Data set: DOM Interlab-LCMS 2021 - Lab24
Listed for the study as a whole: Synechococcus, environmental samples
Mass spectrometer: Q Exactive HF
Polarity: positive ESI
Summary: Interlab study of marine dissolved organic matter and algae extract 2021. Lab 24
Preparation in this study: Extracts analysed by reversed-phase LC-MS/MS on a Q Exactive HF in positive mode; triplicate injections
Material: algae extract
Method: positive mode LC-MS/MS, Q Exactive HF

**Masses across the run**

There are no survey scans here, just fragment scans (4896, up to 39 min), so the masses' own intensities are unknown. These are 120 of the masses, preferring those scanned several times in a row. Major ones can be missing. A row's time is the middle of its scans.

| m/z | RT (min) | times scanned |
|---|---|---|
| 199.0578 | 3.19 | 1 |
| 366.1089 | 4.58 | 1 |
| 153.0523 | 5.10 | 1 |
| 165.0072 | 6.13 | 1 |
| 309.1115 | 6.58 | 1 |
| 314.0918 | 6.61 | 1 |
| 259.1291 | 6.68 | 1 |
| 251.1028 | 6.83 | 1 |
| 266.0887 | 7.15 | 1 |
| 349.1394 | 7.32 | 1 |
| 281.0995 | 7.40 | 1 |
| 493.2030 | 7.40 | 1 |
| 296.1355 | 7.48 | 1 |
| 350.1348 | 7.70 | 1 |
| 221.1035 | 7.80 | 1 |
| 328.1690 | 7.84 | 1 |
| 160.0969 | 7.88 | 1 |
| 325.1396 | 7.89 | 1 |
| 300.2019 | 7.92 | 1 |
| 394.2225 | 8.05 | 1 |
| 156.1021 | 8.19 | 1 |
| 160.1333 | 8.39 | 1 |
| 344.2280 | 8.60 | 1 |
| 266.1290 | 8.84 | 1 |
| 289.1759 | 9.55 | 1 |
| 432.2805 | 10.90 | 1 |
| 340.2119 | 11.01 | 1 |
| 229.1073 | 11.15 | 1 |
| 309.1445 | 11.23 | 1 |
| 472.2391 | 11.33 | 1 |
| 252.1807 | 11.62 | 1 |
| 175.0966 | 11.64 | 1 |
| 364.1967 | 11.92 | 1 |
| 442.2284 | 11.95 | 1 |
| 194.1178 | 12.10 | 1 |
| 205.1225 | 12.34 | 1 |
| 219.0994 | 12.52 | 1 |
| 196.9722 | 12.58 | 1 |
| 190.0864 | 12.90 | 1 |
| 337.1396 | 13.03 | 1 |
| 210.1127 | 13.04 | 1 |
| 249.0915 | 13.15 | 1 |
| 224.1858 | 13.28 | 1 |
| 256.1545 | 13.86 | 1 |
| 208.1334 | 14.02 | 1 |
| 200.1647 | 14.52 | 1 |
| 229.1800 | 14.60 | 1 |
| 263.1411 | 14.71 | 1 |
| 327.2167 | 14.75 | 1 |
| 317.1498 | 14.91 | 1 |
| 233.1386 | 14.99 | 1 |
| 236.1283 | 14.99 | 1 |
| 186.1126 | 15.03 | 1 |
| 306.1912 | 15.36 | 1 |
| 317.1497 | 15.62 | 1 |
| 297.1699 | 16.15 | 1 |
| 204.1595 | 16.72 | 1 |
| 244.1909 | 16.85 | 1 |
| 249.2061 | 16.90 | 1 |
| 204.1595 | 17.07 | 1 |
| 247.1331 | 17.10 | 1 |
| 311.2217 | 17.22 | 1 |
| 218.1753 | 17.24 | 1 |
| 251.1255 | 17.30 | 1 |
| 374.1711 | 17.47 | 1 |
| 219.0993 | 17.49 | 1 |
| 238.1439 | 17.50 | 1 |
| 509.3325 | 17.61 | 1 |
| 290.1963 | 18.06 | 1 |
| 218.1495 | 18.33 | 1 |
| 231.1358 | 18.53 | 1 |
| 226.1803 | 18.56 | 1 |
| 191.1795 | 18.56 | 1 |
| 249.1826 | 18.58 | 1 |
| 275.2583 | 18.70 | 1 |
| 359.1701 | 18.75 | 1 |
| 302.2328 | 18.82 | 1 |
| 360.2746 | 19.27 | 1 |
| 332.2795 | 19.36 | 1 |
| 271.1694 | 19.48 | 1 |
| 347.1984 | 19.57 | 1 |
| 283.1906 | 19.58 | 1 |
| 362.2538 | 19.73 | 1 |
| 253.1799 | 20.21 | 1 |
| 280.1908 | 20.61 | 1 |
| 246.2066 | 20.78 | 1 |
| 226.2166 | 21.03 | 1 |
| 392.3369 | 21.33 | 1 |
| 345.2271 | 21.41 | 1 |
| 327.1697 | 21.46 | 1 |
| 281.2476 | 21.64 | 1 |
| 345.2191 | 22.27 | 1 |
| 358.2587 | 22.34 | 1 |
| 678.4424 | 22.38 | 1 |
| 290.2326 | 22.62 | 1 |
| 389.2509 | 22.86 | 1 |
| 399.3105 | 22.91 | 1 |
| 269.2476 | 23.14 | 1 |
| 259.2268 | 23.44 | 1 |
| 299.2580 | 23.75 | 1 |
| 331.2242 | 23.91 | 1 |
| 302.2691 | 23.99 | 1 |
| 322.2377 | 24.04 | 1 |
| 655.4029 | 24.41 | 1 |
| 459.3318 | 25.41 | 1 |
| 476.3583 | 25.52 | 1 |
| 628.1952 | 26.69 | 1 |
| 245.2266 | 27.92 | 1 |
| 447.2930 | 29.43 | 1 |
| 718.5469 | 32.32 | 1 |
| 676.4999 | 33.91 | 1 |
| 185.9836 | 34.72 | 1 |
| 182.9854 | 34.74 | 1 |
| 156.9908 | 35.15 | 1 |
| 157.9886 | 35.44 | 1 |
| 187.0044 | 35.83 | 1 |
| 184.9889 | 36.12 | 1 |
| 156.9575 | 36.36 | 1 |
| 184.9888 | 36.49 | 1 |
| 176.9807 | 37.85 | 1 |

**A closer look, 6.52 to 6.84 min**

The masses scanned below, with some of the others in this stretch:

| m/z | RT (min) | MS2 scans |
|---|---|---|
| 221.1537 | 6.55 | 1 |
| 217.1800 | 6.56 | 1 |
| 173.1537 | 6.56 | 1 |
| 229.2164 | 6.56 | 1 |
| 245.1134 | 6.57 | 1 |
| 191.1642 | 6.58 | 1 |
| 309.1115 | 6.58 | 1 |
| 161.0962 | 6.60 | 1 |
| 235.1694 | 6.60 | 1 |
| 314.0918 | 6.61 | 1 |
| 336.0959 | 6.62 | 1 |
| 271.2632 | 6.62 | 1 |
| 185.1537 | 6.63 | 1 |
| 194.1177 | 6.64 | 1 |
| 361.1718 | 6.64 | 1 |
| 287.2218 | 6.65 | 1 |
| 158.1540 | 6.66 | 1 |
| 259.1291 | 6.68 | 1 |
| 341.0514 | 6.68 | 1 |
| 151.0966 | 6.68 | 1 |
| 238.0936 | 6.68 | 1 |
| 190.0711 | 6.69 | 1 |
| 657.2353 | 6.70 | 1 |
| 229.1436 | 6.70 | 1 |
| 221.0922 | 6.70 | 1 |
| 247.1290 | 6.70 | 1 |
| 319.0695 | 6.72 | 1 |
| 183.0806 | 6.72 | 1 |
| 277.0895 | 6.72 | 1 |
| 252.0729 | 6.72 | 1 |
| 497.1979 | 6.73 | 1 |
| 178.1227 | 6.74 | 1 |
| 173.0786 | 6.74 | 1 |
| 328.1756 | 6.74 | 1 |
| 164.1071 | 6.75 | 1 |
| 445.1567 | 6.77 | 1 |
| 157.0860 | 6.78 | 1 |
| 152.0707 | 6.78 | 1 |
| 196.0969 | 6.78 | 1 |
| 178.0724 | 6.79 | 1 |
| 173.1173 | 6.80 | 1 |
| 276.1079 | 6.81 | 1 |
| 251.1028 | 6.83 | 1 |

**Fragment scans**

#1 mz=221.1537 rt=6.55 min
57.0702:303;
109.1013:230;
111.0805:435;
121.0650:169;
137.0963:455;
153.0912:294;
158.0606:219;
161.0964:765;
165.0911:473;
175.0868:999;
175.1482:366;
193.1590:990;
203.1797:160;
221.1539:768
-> C14H21O2+; most likely C14H20O2 as [M+H]+. No structure assigned.
Peak formulas, by exact mass:
- 57.0702 C4H9+
- 109.1013 C8H13+
- 111.0805 C7H11O+
- 121.0650 C8H9O+
- 137.0963 C9H13O+ loss of C5H8O
- 153.0912 C9H13O2+ loss of C5H8
- 161.0964 C11H13O+ loss of C3H8O
- 165.0911 C10H13O2+ loss of C4H8
- 175.1482 C13H19+ loss of CH2O2
- 193.1590 C13H21O+ loss of CO
- 221.1539 C14H21O2+ (precursor)

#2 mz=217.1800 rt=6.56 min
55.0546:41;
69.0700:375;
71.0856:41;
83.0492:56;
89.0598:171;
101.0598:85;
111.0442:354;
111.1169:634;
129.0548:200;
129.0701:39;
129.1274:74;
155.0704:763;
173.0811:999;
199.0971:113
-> C12H25O3+; most likely C12H24O3 as [M+H]+. No structure assigned.

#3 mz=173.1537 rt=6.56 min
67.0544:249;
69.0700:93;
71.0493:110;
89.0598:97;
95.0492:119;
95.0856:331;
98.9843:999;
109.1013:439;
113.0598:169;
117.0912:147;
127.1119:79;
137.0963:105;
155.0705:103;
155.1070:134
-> C10H21O2+; most likely C10H20O2 as [M+H]+. No structure assigned.

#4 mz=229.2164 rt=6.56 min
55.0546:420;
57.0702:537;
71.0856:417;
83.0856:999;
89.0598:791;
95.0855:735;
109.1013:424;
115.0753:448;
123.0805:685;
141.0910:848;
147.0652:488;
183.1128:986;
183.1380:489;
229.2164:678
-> Fragments with one fitting formula: 115.0753 C6H11O2+, 89.0598 C4H9O2+, 83.0856 C6H11+, 71.0856 C5H11+, 57.0702 C4H9+, 55.0546 C4H7+. Possible markers: 89.0598 (polyethylene glycol unit).

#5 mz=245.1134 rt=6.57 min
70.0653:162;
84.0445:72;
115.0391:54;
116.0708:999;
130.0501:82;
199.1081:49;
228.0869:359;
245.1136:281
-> [M+H]+ of C10H16N2O5; best candidate, uncertain: gamma-Glutamylproline, NC(CCC(=O)N1CCCC1C(=O)O)C(=O)O. Class: Carboxylic acids and derivatives.
Peak formulas, by exact mass:
- 70.0653 C4H8N+
- 84.0445 C4H6NO+
- 115.0391 C5H7O3+
- 116.0708 C5H10NO2+
- 130.0501 C5H8NO3+
- 199.1081 C9H15N2O3+ loss of CH2O2
- 228.0869 C10H14NO5+ loss of NH3
- 245.1136 C10H17N2O5+ (precursor)
Possible structures for C10H16N2O5 [M+H]+ (probability):
- gamma-Glutamylproline, NC(CCC(=O)N1CCCC1C(=O)O)C(=O)O: 62%
- Glu-Pro, NC(CCC(=O)O)C(=O)N1CCCC1C(=O)O: 4%
- not listed: 34%

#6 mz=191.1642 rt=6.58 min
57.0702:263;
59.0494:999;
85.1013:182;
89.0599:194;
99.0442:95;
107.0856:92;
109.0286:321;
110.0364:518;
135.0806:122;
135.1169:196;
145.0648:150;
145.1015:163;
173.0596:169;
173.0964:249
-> C10H23O3+; most likely C10H22O3 as [M+H]+. No structure assigned.

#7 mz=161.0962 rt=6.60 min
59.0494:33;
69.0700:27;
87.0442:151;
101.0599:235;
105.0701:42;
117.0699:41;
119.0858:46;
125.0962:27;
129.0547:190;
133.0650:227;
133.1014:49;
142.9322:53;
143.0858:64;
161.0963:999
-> Composition C11H13O+; not identified further.

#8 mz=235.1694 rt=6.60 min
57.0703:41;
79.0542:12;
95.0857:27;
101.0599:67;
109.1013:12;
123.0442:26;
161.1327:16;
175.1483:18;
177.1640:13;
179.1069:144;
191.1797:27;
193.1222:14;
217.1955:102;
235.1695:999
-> C15H23O2+; most likely C15H22O2 as [M+H]+. No structure assigned.
Peak formulas, by exact mass:
- 57.0703 C4H9+
- 79.0542 C6H7+
- 95.0857 C7H11+
- 101.0599 C5H9O2+
- 109.1013 C8H13+
- 123.0442 C7H7O2+
- 161.1327 C12H17+ loss of C3H6O2
- 175.1483 C13H19+ loss of C2H4O2
- 177.1640 C13H21+ loss of C2H2O2
- 179.1069 C11H15O2+ loss of C4H8
- 191.1797 C14H23+ loss of CO2
- 193.1222 C12H17O2+ loss of C3H6
- 235.1695 C15H23O2+ (precursor)

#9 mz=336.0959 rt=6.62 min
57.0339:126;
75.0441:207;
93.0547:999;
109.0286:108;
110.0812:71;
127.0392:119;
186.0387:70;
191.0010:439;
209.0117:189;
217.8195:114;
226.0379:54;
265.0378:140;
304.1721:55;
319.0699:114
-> Tentatively O=S(=O)(O)CC1OC(OCC(O)CO)C(O)C(O)C1O or a related isomer (C9H18O10S, [M+NH4]+). Class: Glycerolipids.
Peak formulas, by exact mass:
- 57.0339 C3H5O+
- 75.0441 C3H7O2+
- 93.0547 C3H9O3+
- 109.0286 C6H5O2+
- 127.0392 C6H7O3+
- 191.0010 C6H7O5S+
- 209.0117 C6H9O6S+
- 226.0379 C6H12NO6S+
- 265.0378 C9H13O7S+
- 319.0699 C9H19O10S+ loss of NH3

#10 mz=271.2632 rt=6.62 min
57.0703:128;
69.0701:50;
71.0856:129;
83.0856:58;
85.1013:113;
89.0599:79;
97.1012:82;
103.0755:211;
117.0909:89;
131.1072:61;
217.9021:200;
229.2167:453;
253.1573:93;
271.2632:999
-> C17H35O2+; most likely C17H34O2 as [M+H]+. No structure assigned. Class: Fatty Acyls.
Peak formulas, by exact mass:
- 57.0703 C4H9+
- 69.0701 C5H9+
- 71.0856 C5H11+
- 83.0856 C6H11+
- 85.1013 C6H13+
- 97.1012 C7H13+
- 103.0755 C5H11O2+
- 117.0909 C6H13O2+
- 131.1072 C7H15O2+
- 229.2167 C14H29O2+ loss of C3H6
- 271.2632 C17H35O2+ (precursor)
Possible structures for C17H34O2 [M+H]+ (probability):
- Isopropyl myristate, CCCCCCCCCCCCCC(=O)OC(C)C: 19%
- Propyl tetradecanoate, CCCCCCCCCCCCCC(=O)OCCC: 6%
- not listed: 75%

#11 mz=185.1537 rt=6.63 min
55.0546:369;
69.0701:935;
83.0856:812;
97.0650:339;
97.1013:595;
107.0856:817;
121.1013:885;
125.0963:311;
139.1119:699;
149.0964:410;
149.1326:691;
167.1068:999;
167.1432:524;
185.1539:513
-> Composition C11H21O2+; not identified further.
Peak formulas, by exact mass:
- 55.0546 C4H7+
- 69.0701 C5H9+
- 83.0856 C6H11+
- 97.0650 C6H9O+ loss of C5H12O
- 97.1013 C7H13+ loss of C4H8O2
- 107.0856 C8H11+
- 125.0963 C8H13O+ loss of C3H8O
- 139.1119 C9H15O+ loss of C2H6O
- 149.1326 C11H17+ loss of 2 H2O
- 167.1432 C11H19O+ loss of H2O
- 185.1539 C11H21O2+ (precursor)

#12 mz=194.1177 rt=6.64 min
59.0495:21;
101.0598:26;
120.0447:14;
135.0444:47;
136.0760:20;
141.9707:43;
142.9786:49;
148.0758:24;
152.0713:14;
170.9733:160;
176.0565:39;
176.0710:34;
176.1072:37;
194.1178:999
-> C11H16NO2+; most likely C11H15NO2 as [M+H]+. No structure assigned.

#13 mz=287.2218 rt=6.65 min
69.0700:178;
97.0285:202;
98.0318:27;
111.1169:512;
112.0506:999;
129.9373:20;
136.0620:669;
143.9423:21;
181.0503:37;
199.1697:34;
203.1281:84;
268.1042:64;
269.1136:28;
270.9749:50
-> Composition C16H31O4+; not identified further. A better scan would help confirm this.

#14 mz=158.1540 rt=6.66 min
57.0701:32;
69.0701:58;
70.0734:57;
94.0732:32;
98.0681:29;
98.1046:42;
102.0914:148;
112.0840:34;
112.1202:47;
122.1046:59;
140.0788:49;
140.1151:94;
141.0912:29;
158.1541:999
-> C9H20NO+; most likely C9H19NO as [M+H]+. No structure assigned.

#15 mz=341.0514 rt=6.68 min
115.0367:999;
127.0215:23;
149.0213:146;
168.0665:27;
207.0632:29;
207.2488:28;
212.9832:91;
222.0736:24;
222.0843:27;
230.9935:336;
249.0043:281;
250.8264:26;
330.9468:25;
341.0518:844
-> Comes out with scan 9, and together they fit one molecule, C9H18O10S, as [M+NH4]+ there and [M+Na]+ here. Tentatively O=S(=O)(O)CC1OC(OCC(O)CO)C(O)C(O)C1O or a related isomer (C9H18O10S, [M+Na]+). Class: Glycerolipids.
Peak formulas, by exact mass:
- 115.0367 C3H8NaO3+
- 249.0043 C6H10NaO7S+ loss of C3H8O3
- 341.0518 C9H18NaO10S+ (precursor)

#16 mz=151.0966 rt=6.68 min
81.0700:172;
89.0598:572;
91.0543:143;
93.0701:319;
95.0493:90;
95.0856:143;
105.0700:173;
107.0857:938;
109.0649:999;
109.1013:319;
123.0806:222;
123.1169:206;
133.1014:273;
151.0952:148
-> C6H15O4+; most likely C6H14O4 as [M+H]+. No structure assigned. Much of the strong signal is not assigned to this ion.

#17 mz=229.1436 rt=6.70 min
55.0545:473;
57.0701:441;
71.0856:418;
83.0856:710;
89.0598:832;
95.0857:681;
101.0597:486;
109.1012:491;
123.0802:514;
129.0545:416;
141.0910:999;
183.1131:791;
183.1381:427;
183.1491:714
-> C12H21O4+; most likely C12H20O4 as [M+H]+. No structure assigned.
Peak formulas, by exact mass:
- 55.0545 C4H7+
- 57.0701 C4H9+
- 71.0856 C5H11+
- 83.0856 C6H11+
- 89.0598 C4H9O2+
- 95.0857 C7H11+
- 101.0597 C5H9O2+
- 109.1012 C8H13+
- 123.0802 C8H11O+
- 129.0545 C6H9O3+
- 141.0910 C8H13O2+ loss of C4H8O2
- 183.1381 C11H19O2+ loss of CH2O2

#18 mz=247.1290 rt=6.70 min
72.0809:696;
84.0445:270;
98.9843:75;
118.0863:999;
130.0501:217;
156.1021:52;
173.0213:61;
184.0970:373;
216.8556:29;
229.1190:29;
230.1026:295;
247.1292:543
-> [M+H]+ of C10H18N2O5, probably gamma-glutamylvaline, CC(C)C(NC(=O)CCC(N)C(=O)O)C(=O)O. Class: Carboxylic acids and derivatives.
Peak formulas, by exact mass:
- 72.0809 C4H10N+ valine immonium
- 84.0445 C4H6NO+
- 118.0863 C5H12NO2+ (*NC(C(=O)O)C(C)C)
- 130.0501 C5H8NO3+ (*C(=O)CCC(N)C(=O)O)
- 156.1021 C8H14NO2+ loss of C2H5NO3
- 184.0970 C9H14NO3+ loss of CH5NO2
- 230.1026 C10H16NO5+ loss of NH3
- 247.1292 C10H19N2O5+ (precursor)
Possible structures for C10H18N2O5 [M+H]+ (probability):
- gamma-glutamylvaline, CC(C)C(NC(=O)CCC(N)C(=O)O)C(=O)O: 70%
- 2-amino-5-[[(1S)-1-carboxybutyl]amino]-5-oxopentanoic acid, CCCC(NC(=O)CCC(N)C(=O)O)C(=O)O: 4%
- not listed: 26%

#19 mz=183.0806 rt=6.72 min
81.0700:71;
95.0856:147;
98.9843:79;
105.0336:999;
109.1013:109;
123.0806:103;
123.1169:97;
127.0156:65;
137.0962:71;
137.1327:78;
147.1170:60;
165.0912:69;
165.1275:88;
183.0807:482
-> Tentatively Benzophenone, O=C(c1ccccc1)c1ccccc1 or a related isomer (C13H10O, [M+H]+).
Peak formulas, by exact mass:
- 105.0336 C7H5O+ loss of C6H6
- 183.0807 C13H11O+ (precursor)
Possible structures for C13H10O [M+H]+ (probability):
- Benzophenone, O=C(c1ccccc1)c1ccccc1: 43%
- not listed: 57%

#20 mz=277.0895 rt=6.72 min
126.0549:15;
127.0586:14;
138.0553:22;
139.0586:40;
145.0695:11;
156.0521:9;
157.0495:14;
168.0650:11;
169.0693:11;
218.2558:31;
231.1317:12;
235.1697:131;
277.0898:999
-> Tentative composition C9H18NaO8+. Another ion of the same compound would help confirm this.

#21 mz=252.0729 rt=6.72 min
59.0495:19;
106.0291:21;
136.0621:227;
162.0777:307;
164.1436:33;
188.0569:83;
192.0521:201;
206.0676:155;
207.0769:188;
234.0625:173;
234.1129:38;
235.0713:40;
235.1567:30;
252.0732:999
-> [M+H]+ of C9H9N5O4; best candidate, uncertain: 2-(9H-purin-6-ylamino)butanedioic acid, O=C(O)CC(Nc1ncnc2[nH]cnc12)C(=O)O. Class: Carboxylic acids and derivatives.
Peak formulas, by exact mass:
- 59.0495 C3H7O+
- 106.0291 C6H4NO+
- 136.0621 C5H6N5+
- 162.0777 C7H8N5+ loss of C2H2O4
- 188.0569 C8H6N5O+ loss of CH2O2 + H2O
- 192.0521 C7H6N5O2+ loss of C2H4O2
- 206.0676 C8H8N5O2+ loss of CH2O2
- 234.0625 C9H8N5O3+ loss of H2O
- 252.0732 C9H10N5O4+ (precursor)
Possible structures for C9H9N5O4 [M+H]+ (probability):
- 2-(9H-purin-6-ylamino)butanedioic acid, O=C(O)CC(Nc1ncnc2[nH]cnc12)C(=O)O: 66%
- not listed: 34%

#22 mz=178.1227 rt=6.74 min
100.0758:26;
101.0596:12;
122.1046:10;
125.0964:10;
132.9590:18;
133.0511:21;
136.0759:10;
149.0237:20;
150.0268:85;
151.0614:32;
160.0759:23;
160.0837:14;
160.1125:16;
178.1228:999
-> Tentative composition C11H16NO+.

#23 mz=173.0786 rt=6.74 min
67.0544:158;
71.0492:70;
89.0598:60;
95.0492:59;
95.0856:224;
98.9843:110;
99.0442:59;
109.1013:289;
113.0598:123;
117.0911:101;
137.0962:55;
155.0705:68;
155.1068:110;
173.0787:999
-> C6H14NaO4+; most likely C6H14O4 as [M+Na]+. No structure assigned.

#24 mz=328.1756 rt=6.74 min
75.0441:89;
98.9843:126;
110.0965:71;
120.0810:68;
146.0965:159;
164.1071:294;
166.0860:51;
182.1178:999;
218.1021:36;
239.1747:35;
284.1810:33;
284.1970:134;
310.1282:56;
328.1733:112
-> C16H26NO6+; most likely C16H25NO6 as [M+H]+. No structure assigned.
Peak formulas, by exact mass:
- 75.0441 C3H7O2+
- 110.0965 C7H12N+
- 120.0810 C8H10N+
- 146.0965 C10H12N+
- 164.1071 C10H14NO+
- 166.0860 C9H12NO2+
- 182.1178 C10H16NO2+
- 328.1733 C16H26NO6+ (precursor)
Possible structures for C16H25NO6 [M+H]+ (probability):
- CC1OC(OCCNCC(O)c2ccccc2)C(O)C(O)C1O (in silico): 10%
- not listed: 90%

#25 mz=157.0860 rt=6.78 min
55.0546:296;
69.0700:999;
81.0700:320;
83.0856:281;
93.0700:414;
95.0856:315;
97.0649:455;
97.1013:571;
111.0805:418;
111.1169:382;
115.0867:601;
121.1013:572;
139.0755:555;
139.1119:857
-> C8H13O3+; most likely C8H12O3 as [M+H]+. No structure assigned.
Peak formulas, by exact mass:
- 55.0546 C4H7+
- 69.0700 C5H9+ loss of C3H4O3
- 81.0700 C6H9+ loss of C2H4O3
- 83.0856 C6H11+ loss of C2H2O3
- 93.0700 C7H9+ loss of CH2O2 + H2O
- 95.0856 C7H11+ loss of CH2O3
- 97.0649 C6H9O+ loss of C2H4O2
- 111.0805 C7H11O+ loss of CH2O2
- 139.0755 C8H11O2+ loss of H2O

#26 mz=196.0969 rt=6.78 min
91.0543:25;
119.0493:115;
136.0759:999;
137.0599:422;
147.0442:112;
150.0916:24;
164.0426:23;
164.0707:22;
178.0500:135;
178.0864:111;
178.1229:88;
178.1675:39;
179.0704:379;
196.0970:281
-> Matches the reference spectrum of Tyrosine methyl ester. Formula C10H13NO3, ion [M+H]+, structure COC(=O)C(N)Cc1ccc(O)cc1. Belongs to Organic acids and derivatives > Carboxylic acids and derivatives.
Peak formulas, by exact mass:
- 91.0543 C7H7+ benzyl/tropylium
- 119.0493 C8H7O+ loss of C2H7NO2
- 136.0759 C8H10NO+ tyrosine immonium
- 137.0599 C8H9O2+ loss of C2H5NO
- 147.0442 C9H7O2+
- 179.0704 C10H11O3+ loss of NH3
- 196.0970 C10H14NO3+ (precursor)

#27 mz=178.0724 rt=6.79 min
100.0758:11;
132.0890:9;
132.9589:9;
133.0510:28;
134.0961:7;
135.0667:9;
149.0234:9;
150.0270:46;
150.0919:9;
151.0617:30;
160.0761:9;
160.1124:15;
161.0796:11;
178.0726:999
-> Tentative composition C7H8N5O+. The call may need more than this one scan.

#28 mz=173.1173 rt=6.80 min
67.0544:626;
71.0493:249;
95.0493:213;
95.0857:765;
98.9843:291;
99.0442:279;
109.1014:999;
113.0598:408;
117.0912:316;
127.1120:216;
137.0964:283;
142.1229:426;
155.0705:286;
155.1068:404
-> C9H17O3+; most likely C9H16O3 as [M+H]+. No structure assigned.
Peak formulas, by exact mass:
- 67.0544 C5H7+
- 71.0493 C4H7O+
- 95.0493 C6H7O+
- 95.0857 C7H11+ loss of C2H6O3
- 99.0442 C5H7O2+ loss of C4H10O
- 109.1014 C8H13+ loss of CH2O2 + H2O
- 113.0598 C6H9O2+ loss of C3H8O
- 117.0912 C6H13O2+ loss of C3H4O
- 127.1120 C8H15O+ loss of CH2O2
- 137.0964 C9H13O+ loss of 2 H2O
- 155.1068 C9H15O2+ loss of H2O

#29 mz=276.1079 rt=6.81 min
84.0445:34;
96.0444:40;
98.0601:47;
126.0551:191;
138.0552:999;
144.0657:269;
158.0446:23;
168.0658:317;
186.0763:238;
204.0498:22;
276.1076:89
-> [M+H-H2O]+ of C11H19NO8, probably N-Acetylmuramic Acid, CC(=O)NC1C(O)OC(CO)C(O)C1OC(C)C(=O)O. Class: Organooxygen compounds.
Peak formulas, by exact mass:
- 98.0601 C5H8NO+
- 126.0551 C6H8NO2+
- 138.0552 C7H8NO2+
- 144.0657 C6H10NO3+
- 168.0658 C8H10NO3+
- 186.0763 C8H12NO4+ loss of C3H6O3
- 276.1076 C11H18NO7+ (precursor)
Possible structures (probability):
- N-Acetylmuramic Acid, CC(=O)NC1C(O)OC(CO)C(O)C1OC(C)C(=O)O as [M+H-H2O]+: 77%
- CC(O)=NC1C2OCC(O2)C(O)C1OC(C)C(=O)O as [M+H]+: 13%
- not listed: 10%

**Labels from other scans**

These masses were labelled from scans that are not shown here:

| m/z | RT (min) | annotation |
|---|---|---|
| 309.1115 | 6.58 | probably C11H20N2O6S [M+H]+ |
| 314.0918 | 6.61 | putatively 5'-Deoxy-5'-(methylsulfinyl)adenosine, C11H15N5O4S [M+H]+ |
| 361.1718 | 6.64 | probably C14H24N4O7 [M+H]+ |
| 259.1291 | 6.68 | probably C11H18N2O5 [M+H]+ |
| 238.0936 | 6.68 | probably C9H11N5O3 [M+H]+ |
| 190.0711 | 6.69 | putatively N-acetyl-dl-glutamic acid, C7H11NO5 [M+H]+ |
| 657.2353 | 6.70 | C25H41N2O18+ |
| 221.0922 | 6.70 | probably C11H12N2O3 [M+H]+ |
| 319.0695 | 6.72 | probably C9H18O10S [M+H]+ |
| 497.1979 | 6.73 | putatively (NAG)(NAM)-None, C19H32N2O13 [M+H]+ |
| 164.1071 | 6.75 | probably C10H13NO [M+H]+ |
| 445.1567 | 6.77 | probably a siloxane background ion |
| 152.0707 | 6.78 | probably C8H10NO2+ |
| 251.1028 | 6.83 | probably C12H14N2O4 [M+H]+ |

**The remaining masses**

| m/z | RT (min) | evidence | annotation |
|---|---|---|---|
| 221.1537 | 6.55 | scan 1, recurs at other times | probably C14H20O2 [M+H]+ (perhaps background, or a peak's tail) |
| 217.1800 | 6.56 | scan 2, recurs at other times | probably C12H24O3 [M+H]+ (perhaps background, or a peak's tail) |
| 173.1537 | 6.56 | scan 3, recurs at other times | probably C10H20O2 [M+H]+ (perhaps background, or a peak's tail) |
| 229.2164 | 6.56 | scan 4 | unassigned |
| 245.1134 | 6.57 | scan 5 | tentatively gamma-Glutamylproline, C10H16N2O5 [M+H]+ |
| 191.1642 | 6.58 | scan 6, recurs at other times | probably C10H22O3 [M+H]+ (perhaps background, or a peak's tail) |
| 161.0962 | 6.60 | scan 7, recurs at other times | probably C11H13O+ (perhaps background, or a peak's tail) |
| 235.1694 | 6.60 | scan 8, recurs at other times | probably C15H22O2 [M+H]+ (perhaps background, or a peak's tail) |
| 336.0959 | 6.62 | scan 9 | tentatively O=S(=O)(O)CC1OC(OCC(O)CO)C(O)C(O)C1O or an isomer, C9H18O10S [M+NH4]+ |
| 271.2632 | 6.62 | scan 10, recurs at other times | probably C17H34O2 [M+H]+ (perhaps background, or a peak's tail) |
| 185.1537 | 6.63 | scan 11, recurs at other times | C11H21O2+ (perhaps background, or a peak's tail) |
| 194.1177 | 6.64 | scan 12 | probably C11H15NO2 [M+H]+ |
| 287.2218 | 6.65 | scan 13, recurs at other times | probably C16H31O4+ (perhaps background, or a peak's tail) |
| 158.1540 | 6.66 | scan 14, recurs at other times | probably C9H19NO [M+H]+ (perhaps background, or a peak's tail) |
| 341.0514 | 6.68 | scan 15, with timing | probably [M+Na]+ of the molecule that gives 336.0959 (tentatively O=S(=O)(O)CC1OC(OCC(O)CO)C(O)C(O)C1O or an isomer) |
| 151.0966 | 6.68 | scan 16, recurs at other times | probably C6H14O4 [M+H]+ (the spectrum may be mixed) (perhaps background, or a peak's tail) |
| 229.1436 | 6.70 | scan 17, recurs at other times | probably C12H20O4 [M+H]+ (perhaps background, or a peak's tail) |
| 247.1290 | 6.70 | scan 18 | likely gamma-glutamylvaline, C10H18N2O5 [M+H]+ |
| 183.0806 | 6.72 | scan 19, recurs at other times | tentatively Benzophenone or an isomer, C13H10O [M+H]+, usually a lab contaminant (perhaps background, or a peak's tail) |
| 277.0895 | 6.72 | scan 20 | tentatively C9H18NaO8+ |
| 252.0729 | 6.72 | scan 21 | tentatively 2-(9H-purin-6-ylamino)butanedioic acid, C9H9N5O4 [M+H]+ |
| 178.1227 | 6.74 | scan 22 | tentatively C11H16NO+ |
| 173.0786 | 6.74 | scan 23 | probably C6H14O4 [M+Na]+ |
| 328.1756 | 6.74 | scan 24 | probably C16H25NO6 [M+H]+ |
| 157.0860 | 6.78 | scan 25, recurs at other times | probably C8H12O3 [M+H]+ (perhaps background, or a peak's tail) |
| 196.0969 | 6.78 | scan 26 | putatively Tyrosine methyl ester, C10H13NO3 [M+H]+ |
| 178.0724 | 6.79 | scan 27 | tentatively C7H8N5O+ |
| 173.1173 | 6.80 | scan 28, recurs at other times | probably C9H16O3 [M+H]+ (perhaps background, or a peak's tail) |
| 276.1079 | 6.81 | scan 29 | likely N-Acetylmuramic Acid, C11H19NO8 [M+H-H2O]+ |

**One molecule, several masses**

- At 6.62 min, 2 masses probably come from one molecule, tentatively O=S(=O)(O)CC1OC(OCC(O)CO)C(O)C(O)C1O or an isomer (C9H18O10S): 336.0959 [M+NH4]+ and 341.0514 [M+Na]+.